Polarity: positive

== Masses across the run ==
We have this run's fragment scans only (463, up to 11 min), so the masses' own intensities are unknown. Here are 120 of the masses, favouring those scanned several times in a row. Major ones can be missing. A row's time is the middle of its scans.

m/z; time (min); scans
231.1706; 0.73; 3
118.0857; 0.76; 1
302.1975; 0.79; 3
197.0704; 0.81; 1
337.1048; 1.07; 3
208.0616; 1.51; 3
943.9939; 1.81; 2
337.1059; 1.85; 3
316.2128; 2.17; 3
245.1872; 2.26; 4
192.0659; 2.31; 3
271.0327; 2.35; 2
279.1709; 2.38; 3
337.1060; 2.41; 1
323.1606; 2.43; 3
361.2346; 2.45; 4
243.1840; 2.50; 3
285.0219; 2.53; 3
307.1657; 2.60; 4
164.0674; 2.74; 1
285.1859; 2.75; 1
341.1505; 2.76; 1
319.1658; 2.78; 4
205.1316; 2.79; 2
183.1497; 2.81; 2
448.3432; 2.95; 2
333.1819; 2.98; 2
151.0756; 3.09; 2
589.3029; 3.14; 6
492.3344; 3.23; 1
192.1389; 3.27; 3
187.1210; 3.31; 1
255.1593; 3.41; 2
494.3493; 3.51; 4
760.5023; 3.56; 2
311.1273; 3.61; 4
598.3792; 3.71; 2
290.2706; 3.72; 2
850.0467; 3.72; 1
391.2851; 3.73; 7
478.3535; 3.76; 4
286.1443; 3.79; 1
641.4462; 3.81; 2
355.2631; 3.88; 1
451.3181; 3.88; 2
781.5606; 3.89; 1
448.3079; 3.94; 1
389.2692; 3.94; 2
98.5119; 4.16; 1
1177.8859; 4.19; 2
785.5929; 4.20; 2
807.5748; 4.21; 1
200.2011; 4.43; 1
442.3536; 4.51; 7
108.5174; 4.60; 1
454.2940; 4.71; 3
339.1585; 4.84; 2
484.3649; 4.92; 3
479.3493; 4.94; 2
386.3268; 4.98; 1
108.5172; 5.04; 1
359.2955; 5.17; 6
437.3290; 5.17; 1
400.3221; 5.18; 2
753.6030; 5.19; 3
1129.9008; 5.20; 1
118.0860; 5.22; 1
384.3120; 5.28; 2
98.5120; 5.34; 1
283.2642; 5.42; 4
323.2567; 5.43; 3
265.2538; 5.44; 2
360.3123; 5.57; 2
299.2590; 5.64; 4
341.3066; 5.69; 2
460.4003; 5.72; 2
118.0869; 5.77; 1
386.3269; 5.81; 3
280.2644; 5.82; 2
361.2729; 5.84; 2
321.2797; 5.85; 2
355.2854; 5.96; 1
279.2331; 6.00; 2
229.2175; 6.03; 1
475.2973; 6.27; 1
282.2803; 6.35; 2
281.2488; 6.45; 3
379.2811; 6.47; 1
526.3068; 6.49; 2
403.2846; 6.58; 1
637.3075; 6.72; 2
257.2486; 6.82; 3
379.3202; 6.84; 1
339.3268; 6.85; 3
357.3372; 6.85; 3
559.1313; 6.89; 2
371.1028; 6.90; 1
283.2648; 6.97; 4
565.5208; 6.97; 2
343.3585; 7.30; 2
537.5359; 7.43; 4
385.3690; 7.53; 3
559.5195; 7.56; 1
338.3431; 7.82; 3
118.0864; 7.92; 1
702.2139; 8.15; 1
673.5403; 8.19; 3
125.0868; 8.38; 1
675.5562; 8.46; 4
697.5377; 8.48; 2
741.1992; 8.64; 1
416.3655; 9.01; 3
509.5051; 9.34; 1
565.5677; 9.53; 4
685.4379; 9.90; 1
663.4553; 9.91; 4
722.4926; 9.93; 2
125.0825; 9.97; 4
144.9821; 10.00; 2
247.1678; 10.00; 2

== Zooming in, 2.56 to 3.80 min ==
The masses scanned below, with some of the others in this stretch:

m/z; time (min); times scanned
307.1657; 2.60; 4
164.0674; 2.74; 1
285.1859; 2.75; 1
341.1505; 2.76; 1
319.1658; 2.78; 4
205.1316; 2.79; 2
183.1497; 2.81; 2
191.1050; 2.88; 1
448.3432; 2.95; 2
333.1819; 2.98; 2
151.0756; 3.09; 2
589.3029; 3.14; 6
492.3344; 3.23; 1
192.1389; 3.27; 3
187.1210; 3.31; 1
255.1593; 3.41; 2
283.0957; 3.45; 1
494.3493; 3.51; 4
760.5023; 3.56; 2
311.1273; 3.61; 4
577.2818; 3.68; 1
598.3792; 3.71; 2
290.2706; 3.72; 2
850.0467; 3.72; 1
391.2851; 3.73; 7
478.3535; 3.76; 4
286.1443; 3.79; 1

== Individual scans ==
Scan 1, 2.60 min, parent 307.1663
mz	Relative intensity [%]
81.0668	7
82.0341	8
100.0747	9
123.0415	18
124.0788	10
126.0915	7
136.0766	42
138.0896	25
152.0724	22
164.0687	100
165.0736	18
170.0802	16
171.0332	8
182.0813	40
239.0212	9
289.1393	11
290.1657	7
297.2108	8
Best ion formula, uncertain: C16H23N2O4+. This scan alone may not settle the call. Some main peaks are unassigned, so the spectrum may be mixed.

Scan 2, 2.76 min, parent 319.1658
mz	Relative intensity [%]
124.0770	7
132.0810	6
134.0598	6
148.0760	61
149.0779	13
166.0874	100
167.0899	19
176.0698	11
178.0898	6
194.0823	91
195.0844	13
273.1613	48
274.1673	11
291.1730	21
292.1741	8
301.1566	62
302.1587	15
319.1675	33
Ion formula C17H23N2O4+; adduct and structure open. This scan alone may not settle the call.

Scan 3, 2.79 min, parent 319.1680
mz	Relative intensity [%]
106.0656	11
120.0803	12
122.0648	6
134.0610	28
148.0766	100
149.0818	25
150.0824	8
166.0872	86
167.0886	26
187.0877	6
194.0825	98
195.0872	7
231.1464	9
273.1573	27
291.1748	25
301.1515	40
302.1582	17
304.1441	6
Low-mass fragments fit 166.0872 C9H12NO2+, 120.0803 C8H10N+, 106.0656 C7H8N+.

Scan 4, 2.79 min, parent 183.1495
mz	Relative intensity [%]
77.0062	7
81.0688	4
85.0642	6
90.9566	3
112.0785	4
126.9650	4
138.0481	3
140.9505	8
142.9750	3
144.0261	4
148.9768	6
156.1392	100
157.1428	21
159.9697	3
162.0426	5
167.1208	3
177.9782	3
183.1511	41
Likely formula C10H18N2O ([M+H]+, ion C10H19N2O+). This scan alone may not settle the call. Confidence 0.91.
Peak assignments:
  81.0688 = C6H9+
  85.0642 = C5H9O+ (C5H10N2 lost)
  156.1392 = C9H18NO+ (HCN lost)
  183.1511 = precursor

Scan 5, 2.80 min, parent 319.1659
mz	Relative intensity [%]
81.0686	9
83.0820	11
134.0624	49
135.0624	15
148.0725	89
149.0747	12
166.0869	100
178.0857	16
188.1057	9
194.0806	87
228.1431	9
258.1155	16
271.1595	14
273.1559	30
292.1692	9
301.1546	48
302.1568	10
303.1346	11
Likely formula C17H22N2O4 ([M+H]+, ion C17H23N2O4+). This scan alone may not settle the call. Confidence 0.76.
Peak assignments:
  166.0869 = C9H12NO2+
  178.0857 = C10H12NO2+
  188.1057 = C12H14NO+
  194.0806 = C10H12NO3+
  301.1546 = C17H21N2O3+ (H2O lost)
  303.1346 = C16H19N2O4+ (CH4 lost)
Candidates for C17H22N2O4 [M+H]+, with the chance of each:
  CCc1c(Cc2[nH]c(C(=O)O)c(C)c2CC)[nH]c(C(=O)O)c1C (14%)
  other (86%)

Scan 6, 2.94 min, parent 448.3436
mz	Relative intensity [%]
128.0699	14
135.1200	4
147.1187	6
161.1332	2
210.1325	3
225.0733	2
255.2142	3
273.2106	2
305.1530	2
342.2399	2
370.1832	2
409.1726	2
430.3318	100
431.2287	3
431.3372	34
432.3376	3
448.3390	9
Ion formula C27H46NO4+; adduct and structure open. Confidence 0.97. Likely class: Steroids and steroid derivatives. This scan alone may not settle the call.
Peak assignments:
  128.0699 = C6H10NO2+
  430.3318 = C27H44NO3+ (H2O lost)
  448.3390 = precursor

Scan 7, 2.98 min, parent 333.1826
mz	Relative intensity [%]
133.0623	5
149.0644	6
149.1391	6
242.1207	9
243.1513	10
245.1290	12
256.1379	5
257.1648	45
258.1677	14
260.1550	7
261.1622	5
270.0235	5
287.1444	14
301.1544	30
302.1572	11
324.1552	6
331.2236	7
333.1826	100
Neutral losses: CH4O to 301.1544.

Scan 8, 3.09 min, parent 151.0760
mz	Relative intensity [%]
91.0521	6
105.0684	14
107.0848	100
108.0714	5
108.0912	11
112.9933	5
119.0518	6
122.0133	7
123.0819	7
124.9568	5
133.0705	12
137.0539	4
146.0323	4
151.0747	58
Likely formula C9H10O2 ([M+H]+, ion C9H11O2+). This scan alone may not settle the call. Confidence 0.93.
Peak assignments:
  107.0848 = C8H11+ (CO2 lost)
  151.0747 = precursor
Candidates for C9H10O2 [M+H]+, with the chance of each:
  3,4-Dimethylbenzoic acid, Cc1ccc(C(=O)O)cc1C (9%)
  3,5-dimethylbenzoic acid, Cc1cc(C)cc(C(=O)O)c1 (5%)
  other (86%)

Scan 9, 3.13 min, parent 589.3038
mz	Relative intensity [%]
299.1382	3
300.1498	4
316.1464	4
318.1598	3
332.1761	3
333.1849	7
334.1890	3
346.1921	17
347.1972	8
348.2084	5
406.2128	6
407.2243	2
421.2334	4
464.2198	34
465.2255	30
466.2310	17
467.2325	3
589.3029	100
Likely formula C33H40N4O6 ([M+H]+, ion C33H41N4O6+). Confidence 0.83.
Peak assignments:
  299.1382 = C17H19N2O3+
  300.1498 = C20H18N3+
  316.1464 = C22H20O2+•
  318.1598 = C20H20N3O+
  332.1761 = C21H22N3O+
  333.1849 = C23H25O2+
  346.1921 = C22H24N3O+
  406.2128 = C24H28N3O3+
  407.2243 = C27H27N4+
  421.2334 = C22H33N2O6+
  465.2255 = C28H33O6+
  466.2310 = C26H32N3O5+
  589.3029 = precursor
Candidates for C33H40N4O6 [M+H]+, with the chance of each:
  CC=C1C(=CC2=NC(=Cc3[nH]c(CC4NC(=O)C(CC)=C4C)c(C)c3CCC(=O)O)C(CCC(=O)O)=C2C)NC(=O)C1C (in silico) (13%)
  other (87%)

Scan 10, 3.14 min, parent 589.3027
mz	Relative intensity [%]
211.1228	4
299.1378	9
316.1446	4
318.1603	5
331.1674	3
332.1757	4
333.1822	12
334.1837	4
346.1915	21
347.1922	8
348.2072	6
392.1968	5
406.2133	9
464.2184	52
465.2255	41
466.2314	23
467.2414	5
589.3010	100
Likely formula C33H40N4O6 ([M+H]+, ion C33H41N4O6+). Confidence 0.83. Likely class: Tetrapyrroles and derivatives.
Peak assignments:
  211.1228 = C14H15N2+
  299.1378 = C17H19N2O3+
  316.1446 = C20H18N3O+
  318.1603 = C20H20N3O+
  332.1757 = C21H22N3O+
  333.1822 = C18H25N2O4+
  346.1915 = C22H24N3O+
  348.2072 = C22H26N3O+
  392.1968 = C23H26N3O3+
  465.2255 = C28H33O6+
  466.2314 = C26H32N3O5+
  589.3010 = precursor
Candidates for C33H40N4O6 [M+H]+, with the chance of each:
  CC=C1C(=CC2=NC(=Cc3[nH]c(CC4NC(=O)C(CC)=C4C)c(C)c3CCC(=O)O)C(CCC(=O)O)=C2C)NC(=O)C1C (in silico) (13%)
  other (87%)

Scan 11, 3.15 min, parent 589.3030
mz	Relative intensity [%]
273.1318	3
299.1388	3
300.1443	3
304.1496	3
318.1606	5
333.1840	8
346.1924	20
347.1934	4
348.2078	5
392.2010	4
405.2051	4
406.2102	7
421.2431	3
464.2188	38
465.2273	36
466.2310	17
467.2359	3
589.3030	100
Likely formula C33H40N4O6 ([M+H]+, ion C33H41N4O6+). Confidence 0.84. Likely class: Tetrapyrroles and derivatives.
Peak assignments:
  273.1318 = C13H21O6+
  299.1388 = C17H19N2O3+
  300.1443 = C14H22NO6+
  304.1496 = C12H22N3O6+
  318.1606 = C20H20N3O+
  333.1840 = C23H25O2+
  348.2078 = C22H26N3O+
  392.2010 = C28H26NO+
  405.2051 = C26H29O4+
  406.2102 = C24H28N3O3+
  421.2431 = C21H33N4O5+
  465.2273 = C28H33O6+
  589.3030 = precursor
Candidates for C33H40N4O6 [M+H]+, with the chance of each:
  CC=C1C(=CC2=NC(=Cc3[nH]c(CC4NC(=O)C(CC)=C4C)c(C)c3CCC(=O)O)C(CCC(=O)O)=C2C)NC(=O)C1C (in silico) (13%)
  other (87%)

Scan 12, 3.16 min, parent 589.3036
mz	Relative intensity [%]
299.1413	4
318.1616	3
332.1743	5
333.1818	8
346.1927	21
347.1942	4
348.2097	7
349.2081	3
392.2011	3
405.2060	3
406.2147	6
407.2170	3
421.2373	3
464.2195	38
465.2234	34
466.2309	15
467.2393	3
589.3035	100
Likely formula C33H40N4O6 ([M+H]+, ion C33H41N4O6+). Confidence 0.84. Likely class: Tetrapyrroles and derivatives.
Peak assignments:
  332.1743 = C21H22N3O+
  333.1818 = C18H25N2O4+
  348.2097 = C24H28O2+•
  349.2081 = C14H29N4O6+
  392.2011 = C28H26NO+
  405.2060 = C26H29O4+
  465.2234 = C28H33O6+
  466.2309 = C26H32N3O5+
  467.2393 = C28H35O6+
  589.3035 = precursor
Candidates for C33H40N4O6 [M+H]+, with the chance of each:
  CC=C1C(=CC2=NC(=Cc3[nH]c(CC4NC(=O)C(CC)=C4C)c(C)c3CCC(=O)O)C(CCC(=O)O)=C2C)NC(=O)C1C (in silico) (13%)
  other (87%)

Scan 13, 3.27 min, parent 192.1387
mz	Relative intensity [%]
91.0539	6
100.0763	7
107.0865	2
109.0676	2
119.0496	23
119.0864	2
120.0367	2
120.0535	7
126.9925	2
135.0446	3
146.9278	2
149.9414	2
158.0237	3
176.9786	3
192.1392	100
Likely DEET, CCN(CC)C(=O)c1cccc(C)c1 (C12H17NO, [M+H]+). Confidence 0.84. Likely class: Benzene and substituted derivatives. This scan alone may not settle the call.
Peak assignments:
  91.0539 = C7H7+
  100.0763 = C5H10NO+ (C7H8 lost)
  107.0865 = C8H11+ (C4H7NO lost)
  119.0496 = C8H7O+ (C4H11N lost)
  119.0864 = C9H11+ (C3H7NO lost)
  192.1392 = precursor
Candidates for C12H17NO [M+H]+, with the chance of each:
  DEET, CCN(CC)C(=O)c1cccc(C)c1 (84%)
  other (16%)

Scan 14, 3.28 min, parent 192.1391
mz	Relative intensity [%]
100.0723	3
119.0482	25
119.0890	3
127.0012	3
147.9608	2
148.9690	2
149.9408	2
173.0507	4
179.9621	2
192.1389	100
Best ion formula, uncertain: C12H18NO+. Confidence 0.86. Likely class: Benzene and substituted derivatives.
Peak assignments:
  119.0482 = C8H7O+ (C4H11N lost)
  192.1389 = precursor

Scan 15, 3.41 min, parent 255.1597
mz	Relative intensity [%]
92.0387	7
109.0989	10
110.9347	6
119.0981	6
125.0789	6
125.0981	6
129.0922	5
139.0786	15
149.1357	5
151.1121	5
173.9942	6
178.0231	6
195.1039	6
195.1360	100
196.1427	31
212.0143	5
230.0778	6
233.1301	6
Best ion formula, uncertain: C14H23O4+. Some main peaks are unassigned, so the spectrum may be mixed.

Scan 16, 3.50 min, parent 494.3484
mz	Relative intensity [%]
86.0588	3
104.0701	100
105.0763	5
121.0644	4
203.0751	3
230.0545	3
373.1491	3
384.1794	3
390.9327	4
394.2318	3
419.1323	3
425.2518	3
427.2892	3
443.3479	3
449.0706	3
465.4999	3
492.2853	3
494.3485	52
Best ion formula, uncertain: C28H48NO6+. Confidence 0.80.
Peak assignments:
  104.0701 = C4H10NO2+
  494.3485 = precursor

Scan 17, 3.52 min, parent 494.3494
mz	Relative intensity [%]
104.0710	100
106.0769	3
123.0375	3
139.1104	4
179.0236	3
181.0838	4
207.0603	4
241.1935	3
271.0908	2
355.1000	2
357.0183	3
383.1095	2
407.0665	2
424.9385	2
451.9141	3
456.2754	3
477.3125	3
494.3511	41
Best ion formula, uncertain: C28H48NO6+. Confidence 0.55.
Peak assignments:
  104.0710 = C4H10NO2+
  494.3511 = precursor
Candidates for C28H47NO6 [M+H]+, with the chance of each:
  CCOC(=O)CNC(=O)CCC(C)C1CCC2C3C(O)CC4CC(O)CCC4(C)C3CC(O)C12C (14%)
  other (86%)

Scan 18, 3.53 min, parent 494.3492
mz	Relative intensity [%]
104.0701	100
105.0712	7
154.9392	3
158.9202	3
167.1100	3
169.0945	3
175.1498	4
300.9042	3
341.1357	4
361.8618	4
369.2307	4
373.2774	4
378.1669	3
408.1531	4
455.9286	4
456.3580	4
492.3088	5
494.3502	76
Best ion formula, uncertain: C28H48NO6+. Confidence 0.55.
Peak assignments:
  104.0701 = C4H10NO2+
  494.3502 = precursor
Candidates for C28H47NO6 [M+H]+, with the chance of each:
  CCOC(=O)CNC(=O)CCC(C)C1CCC2C3C(O)CC4CC(O)CCC4(C)C3CC(O)C12C (14%)
  other (86%)

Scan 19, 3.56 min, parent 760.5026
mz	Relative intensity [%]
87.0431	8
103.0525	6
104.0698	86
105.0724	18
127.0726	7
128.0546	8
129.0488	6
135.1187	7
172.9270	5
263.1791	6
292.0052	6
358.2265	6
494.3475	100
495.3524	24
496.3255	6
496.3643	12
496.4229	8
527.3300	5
Low-mass fragments fit 104.0698 C4H10NO2+, 87.0431 C4H7O2+.

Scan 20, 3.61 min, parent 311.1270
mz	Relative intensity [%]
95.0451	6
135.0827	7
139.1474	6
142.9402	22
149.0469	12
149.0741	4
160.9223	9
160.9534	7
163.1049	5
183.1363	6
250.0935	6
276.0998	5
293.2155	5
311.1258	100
Best ion formula, uncertain: C19H19O4+. This spectrum alone may not be enough to confirm it.

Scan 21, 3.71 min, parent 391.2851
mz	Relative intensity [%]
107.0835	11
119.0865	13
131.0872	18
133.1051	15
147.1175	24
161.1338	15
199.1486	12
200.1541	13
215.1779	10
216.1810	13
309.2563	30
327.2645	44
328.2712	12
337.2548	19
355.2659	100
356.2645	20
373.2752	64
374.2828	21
Ion formula C24H39O4+; adduct and structure open. This scan alone may not settle the call.

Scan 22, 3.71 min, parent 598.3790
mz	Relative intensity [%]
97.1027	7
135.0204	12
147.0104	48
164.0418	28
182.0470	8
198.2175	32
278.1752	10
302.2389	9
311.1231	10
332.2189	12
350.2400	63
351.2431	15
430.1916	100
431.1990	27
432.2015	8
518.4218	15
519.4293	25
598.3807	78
Neutral losses: SO3 to 518.4218.

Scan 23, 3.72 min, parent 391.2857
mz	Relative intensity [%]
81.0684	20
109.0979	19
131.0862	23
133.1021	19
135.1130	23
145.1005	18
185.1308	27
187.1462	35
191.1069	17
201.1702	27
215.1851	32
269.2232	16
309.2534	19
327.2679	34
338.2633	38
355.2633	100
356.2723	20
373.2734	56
Ion formula C24H39O4+; adduct and structure open.

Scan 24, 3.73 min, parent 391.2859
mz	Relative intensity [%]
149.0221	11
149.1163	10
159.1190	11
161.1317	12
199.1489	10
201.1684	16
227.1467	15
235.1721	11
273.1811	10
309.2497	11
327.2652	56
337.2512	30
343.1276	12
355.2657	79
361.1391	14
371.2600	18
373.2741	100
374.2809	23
Ion formula C24H39O4+; adduct and structure open.

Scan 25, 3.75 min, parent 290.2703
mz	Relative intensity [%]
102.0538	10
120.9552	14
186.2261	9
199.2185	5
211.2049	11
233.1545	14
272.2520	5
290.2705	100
Best ion formula, uncertain: C16H36NO3+. This scan alone may not settle the call.

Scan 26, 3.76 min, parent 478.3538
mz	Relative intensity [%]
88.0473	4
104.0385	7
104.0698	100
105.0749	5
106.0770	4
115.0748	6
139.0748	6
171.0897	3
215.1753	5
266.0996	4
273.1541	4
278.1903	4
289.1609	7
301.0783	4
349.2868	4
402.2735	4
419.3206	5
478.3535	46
Best ion formula, uncertain: C28H48NO5+. This scan alone may not settle the call. Confidence 0.76.
Peak assignments:
  104.0698 = C4H10NO2+
  115.0748 = C6H11O2+
  139.0748 = C8H11O2+
  478.3535 = precursor
Candidates for C28H47NO5 [M+H]+, with the chance of each:
  CCOC(=O)CNC(=O)CCC(C)C1CCC2C3CCC4CC(O)CCC4(C)C3CC(O)C12C (5%)
  CCOC(=O)CNC(=O)CCC(C)C1CCC2C3C(O)CC4CC(O)CCC4(C)C3CCC12C (4%)
  COC(=O)CCNC(=O)CCC(C)C1CCC2C3C(O)CC4CC(O)CCC4(C)C3CCC12C (3%)
  other (88%)

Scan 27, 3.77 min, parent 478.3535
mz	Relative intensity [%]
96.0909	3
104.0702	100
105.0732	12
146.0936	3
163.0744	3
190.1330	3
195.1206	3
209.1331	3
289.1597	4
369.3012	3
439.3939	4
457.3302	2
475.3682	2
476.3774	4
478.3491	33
Best ion formula, uncertain: C28H48NO5+. Confidence 0.74.
Peak assignments:
  104.0702 = C4H10NO2+
  478.3491 = precursor
Candidates for C28H47NO5 [M+H]+, with the chance of each:
  CCOC(=O)CNC(=O)CCC(C)C1CCC2C3CCC4CC(O)CCC4(C)C3CC(O)C12C (9%)
  CCOC(=O)CNC(=O)CCC(C)C1CCC2C3C(O)CC4CC(O)CCC4(C)C3CCC12C (7%)
  COC(=O)CCNC(=O)CCC(C)C1CCC2C3C(O)CC4CC(O)CCC4(C)C3CCC12C (6%)
  gamma-aminobutyroursodeoxycholic acid, CC(CCC(=O)NCCCC(=O)O)C1CCC2C3C(O)CC4CC(O)CCC4(C)C3CCC12C (5%)
  CC(CC(=O)O)NC(=O)CCC(C)C1CCC2C3C(O)CC4CC(O)CCC4(C)C3CCC12C (5%)
  other (68%)

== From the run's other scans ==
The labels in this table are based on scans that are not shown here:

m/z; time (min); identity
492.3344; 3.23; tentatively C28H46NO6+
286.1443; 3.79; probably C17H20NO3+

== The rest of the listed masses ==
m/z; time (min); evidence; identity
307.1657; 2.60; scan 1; tentatively C16H23N2O4+ (the spectrum may be mixed)
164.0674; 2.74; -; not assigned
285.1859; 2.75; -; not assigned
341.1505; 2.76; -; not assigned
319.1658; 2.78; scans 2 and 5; probably C17H22N2O4 [M+H]+
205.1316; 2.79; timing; probably [M+Na]+ of the molecule that gives 183.1497 (C10H18N2O)
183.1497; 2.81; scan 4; probably C10H18N2O [M+H]+
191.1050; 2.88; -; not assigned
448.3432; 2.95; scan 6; probably C27H46NO4+
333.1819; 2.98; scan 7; not assigned
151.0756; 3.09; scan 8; probably C9H10O2 [M+H]+
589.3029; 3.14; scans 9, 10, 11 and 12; probably C33H40N4O6 [M+H]+
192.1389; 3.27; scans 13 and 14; likely DEET, C12H17NO [M+H]+
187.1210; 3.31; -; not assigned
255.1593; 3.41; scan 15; tentatively C14H23O4+ (the spectrum may be mixed)
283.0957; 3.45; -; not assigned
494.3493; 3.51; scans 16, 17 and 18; tentatively C28H48NO6+
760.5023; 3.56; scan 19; not assigned
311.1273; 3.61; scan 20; tentatively C19H19O4+
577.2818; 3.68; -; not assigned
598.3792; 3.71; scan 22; not assigned
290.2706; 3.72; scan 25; tentatively C16H36NO3+
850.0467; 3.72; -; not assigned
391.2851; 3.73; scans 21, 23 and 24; probably C24H39O4+
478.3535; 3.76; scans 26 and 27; tentatively C28H48NO5+

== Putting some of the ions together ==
- At 2.81 min, 2 masses probably come from one molecule, C10H18N2O: 183.1497 [M+H]+ and 205.1316 [M+Na]+.